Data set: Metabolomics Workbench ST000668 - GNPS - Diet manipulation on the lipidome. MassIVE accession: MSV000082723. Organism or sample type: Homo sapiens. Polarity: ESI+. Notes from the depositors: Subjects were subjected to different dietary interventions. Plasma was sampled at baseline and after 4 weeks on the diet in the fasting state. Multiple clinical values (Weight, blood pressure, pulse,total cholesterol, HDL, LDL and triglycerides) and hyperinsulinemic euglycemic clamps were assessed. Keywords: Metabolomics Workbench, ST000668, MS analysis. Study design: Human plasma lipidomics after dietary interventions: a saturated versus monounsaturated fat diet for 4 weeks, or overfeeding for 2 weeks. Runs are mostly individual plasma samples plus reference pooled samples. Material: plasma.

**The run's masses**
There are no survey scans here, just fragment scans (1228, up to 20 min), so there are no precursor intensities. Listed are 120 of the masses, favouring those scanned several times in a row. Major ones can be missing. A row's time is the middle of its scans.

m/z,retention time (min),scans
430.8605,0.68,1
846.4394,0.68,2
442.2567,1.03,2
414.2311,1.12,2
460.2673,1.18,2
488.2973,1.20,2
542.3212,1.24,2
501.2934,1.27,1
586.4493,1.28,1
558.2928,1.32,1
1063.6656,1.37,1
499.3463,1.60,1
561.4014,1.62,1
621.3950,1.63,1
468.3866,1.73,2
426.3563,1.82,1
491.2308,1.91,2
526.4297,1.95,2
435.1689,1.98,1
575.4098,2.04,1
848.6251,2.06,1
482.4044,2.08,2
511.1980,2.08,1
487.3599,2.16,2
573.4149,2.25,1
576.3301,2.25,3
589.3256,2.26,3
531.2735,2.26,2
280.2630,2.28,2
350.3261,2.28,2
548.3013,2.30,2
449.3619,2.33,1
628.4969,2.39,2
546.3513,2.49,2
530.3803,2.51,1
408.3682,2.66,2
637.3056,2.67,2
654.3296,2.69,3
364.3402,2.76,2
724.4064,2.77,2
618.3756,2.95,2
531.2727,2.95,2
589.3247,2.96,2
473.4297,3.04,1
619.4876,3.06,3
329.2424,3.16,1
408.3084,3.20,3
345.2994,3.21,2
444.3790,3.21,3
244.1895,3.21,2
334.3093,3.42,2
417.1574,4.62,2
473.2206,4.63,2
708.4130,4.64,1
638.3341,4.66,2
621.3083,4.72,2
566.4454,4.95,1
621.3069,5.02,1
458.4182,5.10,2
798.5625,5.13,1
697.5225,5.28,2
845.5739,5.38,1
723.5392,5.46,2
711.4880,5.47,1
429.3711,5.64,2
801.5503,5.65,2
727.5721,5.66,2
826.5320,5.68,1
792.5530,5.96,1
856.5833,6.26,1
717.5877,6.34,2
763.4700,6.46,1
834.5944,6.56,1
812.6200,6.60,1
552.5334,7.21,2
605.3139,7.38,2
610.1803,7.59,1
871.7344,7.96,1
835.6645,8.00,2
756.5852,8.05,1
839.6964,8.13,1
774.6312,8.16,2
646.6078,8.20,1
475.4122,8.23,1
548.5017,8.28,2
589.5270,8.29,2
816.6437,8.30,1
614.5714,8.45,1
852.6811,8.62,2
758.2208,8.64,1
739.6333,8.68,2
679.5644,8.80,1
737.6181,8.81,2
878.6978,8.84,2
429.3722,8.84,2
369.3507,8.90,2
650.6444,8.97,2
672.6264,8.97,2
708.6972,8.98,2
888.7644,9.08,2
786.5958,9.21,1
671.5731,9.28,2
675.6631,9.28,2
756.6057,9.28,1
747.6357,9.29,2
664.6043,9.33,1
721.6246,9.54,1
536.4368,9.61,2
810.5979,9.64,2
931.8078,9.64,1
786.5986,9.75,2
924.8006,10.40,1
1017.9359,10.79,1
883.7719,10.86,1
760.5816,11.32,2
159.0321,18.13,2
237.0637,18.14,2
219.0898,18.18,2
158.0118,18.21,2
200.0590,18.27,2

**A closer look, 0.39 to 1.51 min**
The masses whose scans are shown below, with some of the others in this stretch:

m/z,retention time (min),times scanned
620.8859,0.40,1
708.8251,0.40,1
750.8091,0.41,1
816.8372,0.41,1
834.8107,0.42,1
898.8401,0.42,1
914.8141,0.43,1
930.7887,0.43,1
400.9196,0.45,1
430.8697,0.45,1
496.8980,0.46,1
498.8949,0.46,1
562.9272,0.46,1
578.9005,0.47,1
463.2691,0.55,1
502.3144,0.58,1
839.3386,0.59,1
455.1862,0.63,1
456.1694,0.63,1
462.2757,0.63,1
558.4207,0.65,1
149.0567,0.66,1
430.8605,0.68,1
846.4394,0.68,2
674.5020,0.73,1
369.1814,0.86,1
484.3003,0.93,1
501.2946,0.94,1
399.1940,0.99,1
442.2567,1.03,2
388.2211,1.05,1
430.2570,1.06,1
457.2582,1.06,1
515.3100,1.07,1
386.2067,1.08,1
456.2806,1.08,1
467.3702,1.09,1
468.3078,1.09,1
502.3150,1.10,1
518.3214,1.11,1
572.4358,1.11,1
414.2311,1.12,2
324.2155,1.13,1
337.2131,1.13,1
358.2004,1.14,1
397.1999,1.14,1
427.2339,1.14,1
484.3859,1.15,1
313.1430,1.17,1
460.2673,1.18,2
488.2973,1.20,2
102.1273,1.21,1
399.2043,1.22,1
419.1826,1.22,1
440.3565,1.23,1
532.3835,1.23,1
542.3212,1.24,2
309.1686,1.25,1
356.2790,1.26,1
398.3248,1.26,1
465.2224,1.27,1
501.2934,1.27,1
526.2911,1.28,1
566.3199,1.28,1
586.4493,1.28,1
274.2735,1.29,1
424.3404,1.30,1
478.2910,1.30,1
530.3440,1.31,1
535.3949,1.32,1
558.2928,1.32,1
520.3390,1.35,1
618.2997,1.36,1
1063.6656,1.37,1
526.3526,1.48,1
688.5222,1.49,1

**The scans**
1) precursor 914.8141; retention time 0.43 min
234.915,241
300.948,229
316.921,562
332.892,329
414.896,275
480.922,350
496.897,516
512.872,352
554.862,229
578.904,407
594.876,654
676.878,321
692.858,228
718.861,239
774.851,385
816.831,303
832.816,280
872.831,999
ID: Ion formula probably C58H108NO6+. A better scan would help confirm this. Some main peaks are unassigned, so the spectrum may be mixed.

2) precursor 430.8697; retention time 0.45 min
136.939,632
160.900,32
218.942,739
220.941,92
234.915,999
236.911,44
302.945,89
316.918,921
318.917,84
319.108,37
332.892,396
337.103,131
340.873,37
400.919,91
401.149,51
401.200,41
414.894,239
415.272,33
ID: Reads as inorganic or metal-containing ion.

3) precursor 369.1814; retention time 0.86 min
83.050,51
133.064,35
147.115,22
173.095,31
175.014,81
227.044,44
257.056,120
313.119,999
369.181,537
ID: Ion formula probably C21H25N2O4+.
Annotated peaks:
- 83.050 = C5H7O+
- 227.044 = C12H7N2O3+
- 257.056 = C13H9N2O4+
- 313.119 = C17H17N2O4+ loss of C4H8
- 369.181 = C21H25N2O4+ precursor

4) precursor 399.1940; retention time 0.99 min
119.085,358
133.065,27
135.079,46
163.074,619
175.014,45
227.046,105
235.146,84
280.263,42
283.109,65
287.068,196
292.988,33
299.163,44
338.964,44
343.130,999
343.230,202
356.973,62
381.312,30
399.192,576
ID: Neutral losses: C4H8 to 343.130. Low-mass fragments fit 119.085 C9H11+. Candidate ion formulas, none certain: C19H31N2O5S+, score 0.12.

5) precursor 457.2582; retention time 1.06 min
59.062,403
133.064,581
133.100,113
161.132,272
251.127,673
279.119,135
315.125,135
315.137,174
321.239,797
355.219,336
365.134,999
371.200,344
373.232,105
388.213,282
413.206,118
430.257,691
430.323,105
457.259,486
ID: Low-mass fragments fit 161.132 C12H17+, 133.100 C10H13+.

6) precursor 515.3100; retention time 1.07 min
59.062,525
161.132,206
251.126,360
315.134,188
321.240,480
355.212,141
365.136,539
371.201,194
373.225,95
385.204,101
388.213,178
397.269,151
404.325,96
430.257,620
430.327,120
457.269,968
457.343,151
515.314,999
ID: Low-mass fragments fit 161.132 C12H17+. Candidate ion formulas, none certain: C29H43N2O6+, score 0.11.

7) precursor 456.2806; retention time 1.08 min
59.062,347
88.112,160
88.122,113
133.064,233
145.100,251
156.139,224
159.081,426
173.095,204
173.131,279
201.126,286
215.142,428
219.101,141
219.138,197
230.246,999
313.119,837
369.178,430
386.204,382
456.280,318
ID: Low-mass fragments fit 156.139 C9H18NO+, 88.112 C5H14N+.

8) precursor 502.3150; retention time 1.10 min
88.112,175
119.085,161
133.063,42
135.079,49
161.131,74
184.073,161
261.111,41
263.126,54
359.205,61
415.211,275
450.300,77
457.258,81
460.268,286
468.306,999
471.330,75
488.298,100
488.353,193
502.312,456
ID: Neutral losses: C3H6 to 460.268. Low-mass fragments fit 119.085 C9H11+, 88.112 C5H14N+.

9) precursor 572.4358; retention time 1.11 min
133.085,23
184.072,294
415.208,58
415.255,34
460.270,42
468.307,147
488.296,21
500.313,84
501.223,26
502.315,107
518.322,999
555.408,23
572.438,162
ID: Ion formula C28H62NO10+; adduct and structure open. A better scan would help confirm this. Some main peaks are unassigned, so the spectrum may be mixed.

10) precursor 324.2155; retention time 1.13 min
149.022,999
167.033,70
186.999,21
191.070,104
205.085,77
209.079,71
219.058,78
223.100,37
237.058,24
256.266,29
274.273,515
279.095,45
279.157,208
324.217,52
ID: Ion formula probably C18H30NO4+. A better scan would help confirm this.
Annotated peaks:
- 149.022 = C8H5O3+
- 167.033 = C8H7O4+
- 279.157 = C16H23O4+ loss of C2H7N
- 324.217 = C18H30NO4+ precursor

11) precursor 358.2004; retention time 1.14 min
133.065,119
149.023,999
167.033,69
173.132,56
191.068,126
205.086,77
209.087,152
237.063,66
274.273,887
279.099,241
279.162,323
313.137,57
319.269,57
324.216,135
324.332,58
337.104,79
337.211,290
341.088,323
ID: Ion formula C21H28NO4+; adduct and structure open. Some main peaks are unassigned, so the spectrum may be mixed.

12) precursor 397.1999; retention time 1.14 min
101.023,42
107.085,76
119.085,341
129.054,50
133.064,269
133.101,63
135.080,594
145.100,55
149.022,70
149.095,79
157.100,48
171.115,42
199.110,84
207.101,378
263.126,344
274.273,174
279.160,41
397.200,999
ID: Ion formula probably C24H29O5+.
Candidates for C24H30O6 [M+H-H2O]+, with the chance of each:
- Dimethyldibenzylidene sorbitol, Cc1ccc(C2OC3COC(c4ccc(C)c(C)c4)OC3C(C(O)CO)O2)cc1C: 0.10
- Cc1cc(C)cc(C2OC3COC(c4cc(C)cc(C)c4)OC3C(C(O)CO)O2)c1: 0.03
- something else: 0.87
Annotated peaks:
- 101.023 = C4H5O3+
- 107.085 = C8H11+
- 119.085 = C9H11+
- 129.054 = C6H9O3+
- 133.064 = C9H9O+
- 133.101 = C10H13+
- 135.080 = C9H11O+
- 149.022 = C8H5O3+
- 149.095 = C10H13O+
- 157.100 = C12H13+
- 199.110 = C14H15O+
- 207.101 = C12H15O3+
- 263.126 = C15H19O4+
- 279.160 = C16H23O4+
- 397.200 = C24H29O5+ precursor

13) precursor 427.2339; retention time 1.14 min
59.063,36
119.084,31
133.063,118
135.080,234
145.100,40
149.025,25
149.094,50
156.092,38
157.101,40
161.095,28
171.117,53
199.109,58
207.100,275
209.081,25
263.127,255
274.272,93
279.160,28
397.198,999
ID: Low-mass fragments fit 171.117 C13H15+. Candidate ion formulas, none certain: C23H31N4O4+, score 0.12.

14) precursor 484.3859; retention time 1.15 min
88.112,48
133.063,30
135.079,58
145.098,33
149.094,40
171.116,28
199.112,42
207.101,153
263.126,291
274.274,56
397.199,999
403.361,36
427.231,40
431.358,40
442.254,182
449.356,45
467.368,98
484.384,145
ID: Ion C24H54NO8+, likely [M+NH4]+ of C24H50O8; structure open. Some main peaks are unassigned, so the spectrum may be mixed.

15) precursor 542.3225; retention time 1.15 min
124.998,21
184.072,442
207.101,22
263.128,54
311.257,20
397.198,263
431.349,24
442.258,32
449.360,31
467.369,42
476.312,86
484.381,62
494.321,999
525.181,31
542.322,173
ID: Ion formula probably C28H49NO7P+.

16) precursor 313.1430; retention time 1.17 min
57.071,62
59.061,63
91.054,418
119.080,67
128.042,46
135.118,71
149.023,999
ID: [M+H]+ of C19H20O4; probably Benzyl butyl phthalate, CCCCOC(=O)c1ccccc1C(=O)OCc1ccccc1 or a near isomer.
Annotated peaks:
- 57.071 = C4H9+
- 91.054 = C7H7+
- 149.023 = C8H5O3+

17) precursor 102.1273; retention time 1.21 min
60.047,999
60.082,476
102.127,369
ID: Ion formula probably C6H16N+. Some main peaks are unassigned, so the spectrum may be mixed.

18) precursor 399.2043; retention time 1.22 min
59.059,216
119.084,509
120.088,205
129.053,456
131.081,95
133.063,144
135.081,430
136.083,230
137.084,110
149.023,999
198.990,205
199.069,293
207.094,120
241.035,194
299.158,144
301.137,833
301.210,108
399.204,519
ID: Low-mass fragments fit 131.081 C5H11N2O2+, 59.059 C2H7N2+.

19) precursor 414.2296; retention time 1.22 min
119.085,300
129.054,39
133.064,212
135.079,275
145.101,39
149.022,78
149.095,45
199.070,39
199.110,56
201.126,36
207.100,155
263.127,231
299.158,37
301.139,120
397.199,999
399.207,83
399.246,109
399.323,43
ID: Ion C24H32NO5+, likely [M+NH4]+ of C24H28O5; structure open.
Annotated peaks:
- 119.085 = C9H11+
- 133.064 = C9H9O+
- 135.079 = C9H11O+
- 149.022 = C8H5O3+
- 199.110 = C14H15O+
- 207.100 = C12H15O3+
- 263.127 = C15H19O4+
- 397.199 = C24H29O5+ loss of NH3

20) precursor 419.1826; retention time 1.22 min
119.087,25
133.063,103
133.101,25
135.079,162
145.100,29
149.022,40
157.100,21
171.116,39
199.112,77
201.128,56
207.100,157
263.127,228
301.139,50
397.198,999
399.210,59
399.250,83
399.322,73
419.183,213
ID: Ion formula probably C24H28NaO5+. Some main peaks are unassigned, so the spectrum may be mixed.

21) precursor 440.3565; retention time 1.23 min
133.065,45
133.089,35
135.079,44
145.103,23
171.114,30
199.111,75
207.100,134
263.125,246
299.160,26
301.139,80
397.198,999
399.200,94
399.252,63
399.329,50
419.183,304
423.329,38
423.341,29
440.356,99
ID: Ion formula C22H50NO7+; adduct and structure open. A better scan would help confirm this. Some main peaks are unassigned, so the spectrum may be mixed.

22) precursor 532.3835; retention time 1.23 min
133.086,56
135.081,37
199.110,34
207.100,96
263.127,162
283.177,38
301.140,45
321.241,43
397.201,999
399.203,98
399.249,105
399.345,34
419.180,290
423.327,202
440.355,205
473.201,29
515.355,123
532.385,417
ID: Ion formula probably C28H54NO8+. A better scan would help confirm this. Some main peaks are unassigned, so the spectrum may be mixed.

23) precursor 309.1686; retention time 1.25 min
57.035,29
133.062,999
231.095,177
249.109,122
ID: Ion formula probably C17H25O5+. A better scan would help confirm this. Some main peaks are unassigned, so the spectrum may be mixed.

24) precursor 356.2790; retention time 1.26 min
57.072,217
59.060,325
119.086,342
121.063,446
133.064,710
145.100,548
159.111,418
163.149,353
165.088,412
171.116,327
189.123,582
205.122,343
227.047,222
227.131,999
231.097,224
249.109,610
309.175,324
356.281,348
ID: Low-mass fragments fit 145.100 C11H13+, 119.086 C9H11+, 59.060 C2H7N2+.

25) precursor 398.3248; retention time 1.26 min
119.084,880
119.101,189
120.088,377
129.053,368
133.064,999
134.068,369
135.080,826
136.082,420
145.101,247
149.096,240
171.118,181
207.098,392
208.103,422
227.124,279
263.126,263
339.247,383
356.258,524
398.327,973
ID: Ion formula probably C23H44NO4+.

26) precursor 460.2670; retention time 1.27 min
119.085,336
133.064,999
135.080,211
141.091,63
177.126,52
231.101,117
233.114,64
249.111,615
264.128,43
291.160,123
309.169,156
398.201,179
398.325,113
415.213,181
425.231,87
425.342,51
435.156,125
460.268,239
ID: Ion C26H38NO6+, likely [M+NH4]+ of C26H34O6; structure open.
Annotated peaks:
- 119.085 = C9H11+
- 133.064 = C9H9O+
- 135.080 = C9H11O+
- 141.091 = C8H13O2+
- 177.126 = C12H17O+
- 231.101 = C14H15O3+
- 249.111 = C14H17O4+
- 291.160 = C17H23O4+
- 309.169 = C17H25O5+
- 415.213 = C24H31O6+ loss of C2H7N
- 425.231 = C26H33O5+ loss of H2O + NH3
- 460.268 = C26H38NO6+ precursor

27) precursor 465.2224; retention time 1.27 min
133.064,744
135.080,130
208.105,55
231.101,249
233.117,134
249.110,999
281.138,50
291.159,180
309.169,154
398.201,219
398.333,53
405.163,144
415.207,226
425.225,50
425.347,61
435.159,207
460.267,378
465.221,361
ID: Ion formula probably C26H34NaO6+. A better scan would help confirm this.
Annotated peaks:
- 133.064 = C9H9O+
- 135.080 = C9H11O+
- 231.101 = C14H15O3+
- 233.117 = C14H17O3+
- 281.138 = C15H21O5+
- 291.159 = C17H23O4+
- 309.169 = C17H25O5+
- 415.207 = C22H32NaO6+ loss of C4H2
- 465.221 = C26H34NaO6+ precursor

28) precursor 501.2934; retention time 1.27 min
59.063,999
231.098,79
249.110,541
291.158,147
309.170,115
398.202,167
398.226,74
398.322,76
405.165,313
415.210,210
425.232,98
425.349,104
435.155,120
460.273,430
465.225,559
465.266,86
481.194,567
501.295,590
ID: Ion formula probably C28H41N2O6+. This ion alone may not settle the call. Some main peaks are unassigned, so the spectrum may be mixed.

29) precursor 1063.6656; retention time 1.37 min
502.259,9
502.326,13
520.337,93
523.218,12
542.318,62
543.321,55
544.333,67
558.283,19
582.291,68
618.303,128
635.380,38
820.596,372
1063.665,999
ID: Ion formula probably C52H100N2NaO14P2+. What was isolated is the M+2 isotope of that ion.

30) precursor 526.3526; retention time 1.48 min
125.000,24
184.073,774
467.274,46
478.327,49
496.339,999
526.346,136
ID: Candidate ion formulas, none certain: C25H53NO8P+, score 0.14.

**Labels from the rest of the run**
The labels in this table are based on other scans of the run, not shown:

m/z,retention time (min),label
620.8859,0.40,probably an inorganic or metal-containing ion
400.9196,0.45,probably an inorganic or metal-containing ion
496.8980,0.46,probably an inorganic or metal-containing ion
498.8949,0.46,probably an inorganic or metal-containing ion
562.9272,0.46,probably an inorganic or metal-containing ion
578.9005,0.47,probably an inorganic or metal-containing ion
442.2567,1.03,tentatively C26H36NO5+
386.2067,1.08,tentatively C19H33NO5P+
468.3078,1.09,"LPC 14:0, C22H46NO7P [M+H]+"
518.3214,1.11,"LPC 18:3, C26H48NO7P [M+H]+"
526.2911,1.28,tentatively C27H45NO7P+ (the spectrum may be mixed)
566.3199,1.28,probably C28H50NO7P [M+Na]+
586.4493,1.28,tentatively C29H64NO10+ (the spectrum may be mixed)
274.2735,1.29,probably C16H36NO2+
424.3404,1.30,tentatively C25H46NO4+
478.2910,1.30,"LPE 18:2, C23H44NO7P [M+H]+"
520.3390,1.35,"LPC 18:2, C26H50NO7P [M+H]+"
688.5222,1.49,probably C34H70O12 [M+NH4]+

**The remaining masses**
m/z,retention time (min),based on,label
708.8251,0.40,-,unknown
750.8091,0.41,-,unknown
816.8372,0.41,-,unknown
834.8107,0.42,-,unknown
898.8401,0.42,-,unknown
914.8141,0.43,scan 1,tentatively C58H108NO6+ (the spectrum may be mixed)
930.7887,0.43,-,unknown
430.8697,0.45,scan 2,probably an inorganic or metal-containing ion
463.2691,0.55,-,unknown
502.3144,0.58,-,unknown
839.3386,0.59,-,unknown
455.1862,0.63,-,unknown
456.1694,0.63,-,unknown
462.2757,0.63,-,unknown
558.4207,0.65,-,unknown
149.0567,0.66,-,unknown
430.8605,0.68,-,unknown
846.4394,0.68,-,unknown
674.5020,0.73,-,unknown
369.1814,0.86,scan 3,tentatively C21H25N2O4+
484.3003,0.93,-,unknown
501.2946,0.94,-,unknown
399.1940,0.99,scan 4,unknown
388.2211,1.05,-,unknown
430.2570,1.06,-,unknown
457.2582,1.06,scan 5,unknown
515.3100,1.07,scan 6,unknown
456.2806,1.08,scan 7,unknown
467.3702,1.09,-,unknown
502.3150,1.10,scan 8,unknown
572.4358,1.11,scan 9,probably C28H62NO10+ (the spectrum may be mixed)
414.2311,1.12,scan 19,probably C24H28O5 [M+NH4]+
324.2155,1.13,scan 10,tentatively C18H30NO4+
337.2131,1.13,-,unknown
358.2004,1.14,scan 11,probably C21H28NO4+ (the spectrum may be mixed)
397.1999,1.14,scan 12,tentatively C24H29O5+
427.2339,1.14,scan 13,unknown
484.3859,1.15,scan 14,probably C24H50O8 [M+NH4]+ (the spectrum may be mixed)
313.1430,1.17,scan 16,"likely Benzyl butyl phthalate or an isomer, C19H20O4 [M+H]+, usually a lab contaminant"
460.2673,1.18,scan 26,probably C26H34O6 [M+NH4]+
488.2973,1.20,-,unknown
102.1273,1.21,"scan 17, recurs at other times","tentatively C6H16N+ (the spectrum may be mixed) (perhaps background, or a peak's tail)"
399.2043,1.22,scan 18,unknown
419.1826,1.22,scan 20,tentatively C24H28NaO5+ (the spectrum may be mixed)
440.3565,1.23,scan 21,probably C22H50NO7+ (the spectrum may be mixed)
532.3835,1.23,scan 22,tentatively C28H54NO8+ (the spectrum may be mixed)
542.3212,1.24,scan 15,tentatively C28H49NO7P+
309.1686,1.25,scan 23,tentatively C17H25O5+ (the spectrum may be mixed)
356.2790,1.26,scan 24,unknown
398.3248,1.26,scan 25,tentatively C23H44NO4+
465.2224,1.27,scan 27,tentatively C26H34NaO6+
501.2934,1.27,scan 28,tentatively C28H41N2O6+ (the spectrum may be mixed)
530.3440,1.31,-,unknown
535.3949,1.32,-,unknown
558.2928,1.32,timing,probably [M+K]+ of the molecule that gives 520.3390 (LPC 18:2)
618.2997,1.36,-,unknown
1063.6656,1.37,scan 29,perhaps an isotope peak of C52H100N2NaO14P2+
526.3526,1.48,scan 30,unknown

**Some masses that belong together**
- At 1.35 min, 2 masses probably come from one molecule, LPC 18:2 (C26H50NO7P): 520.3390 [M+H]+ and 558.2928 [M+K]+.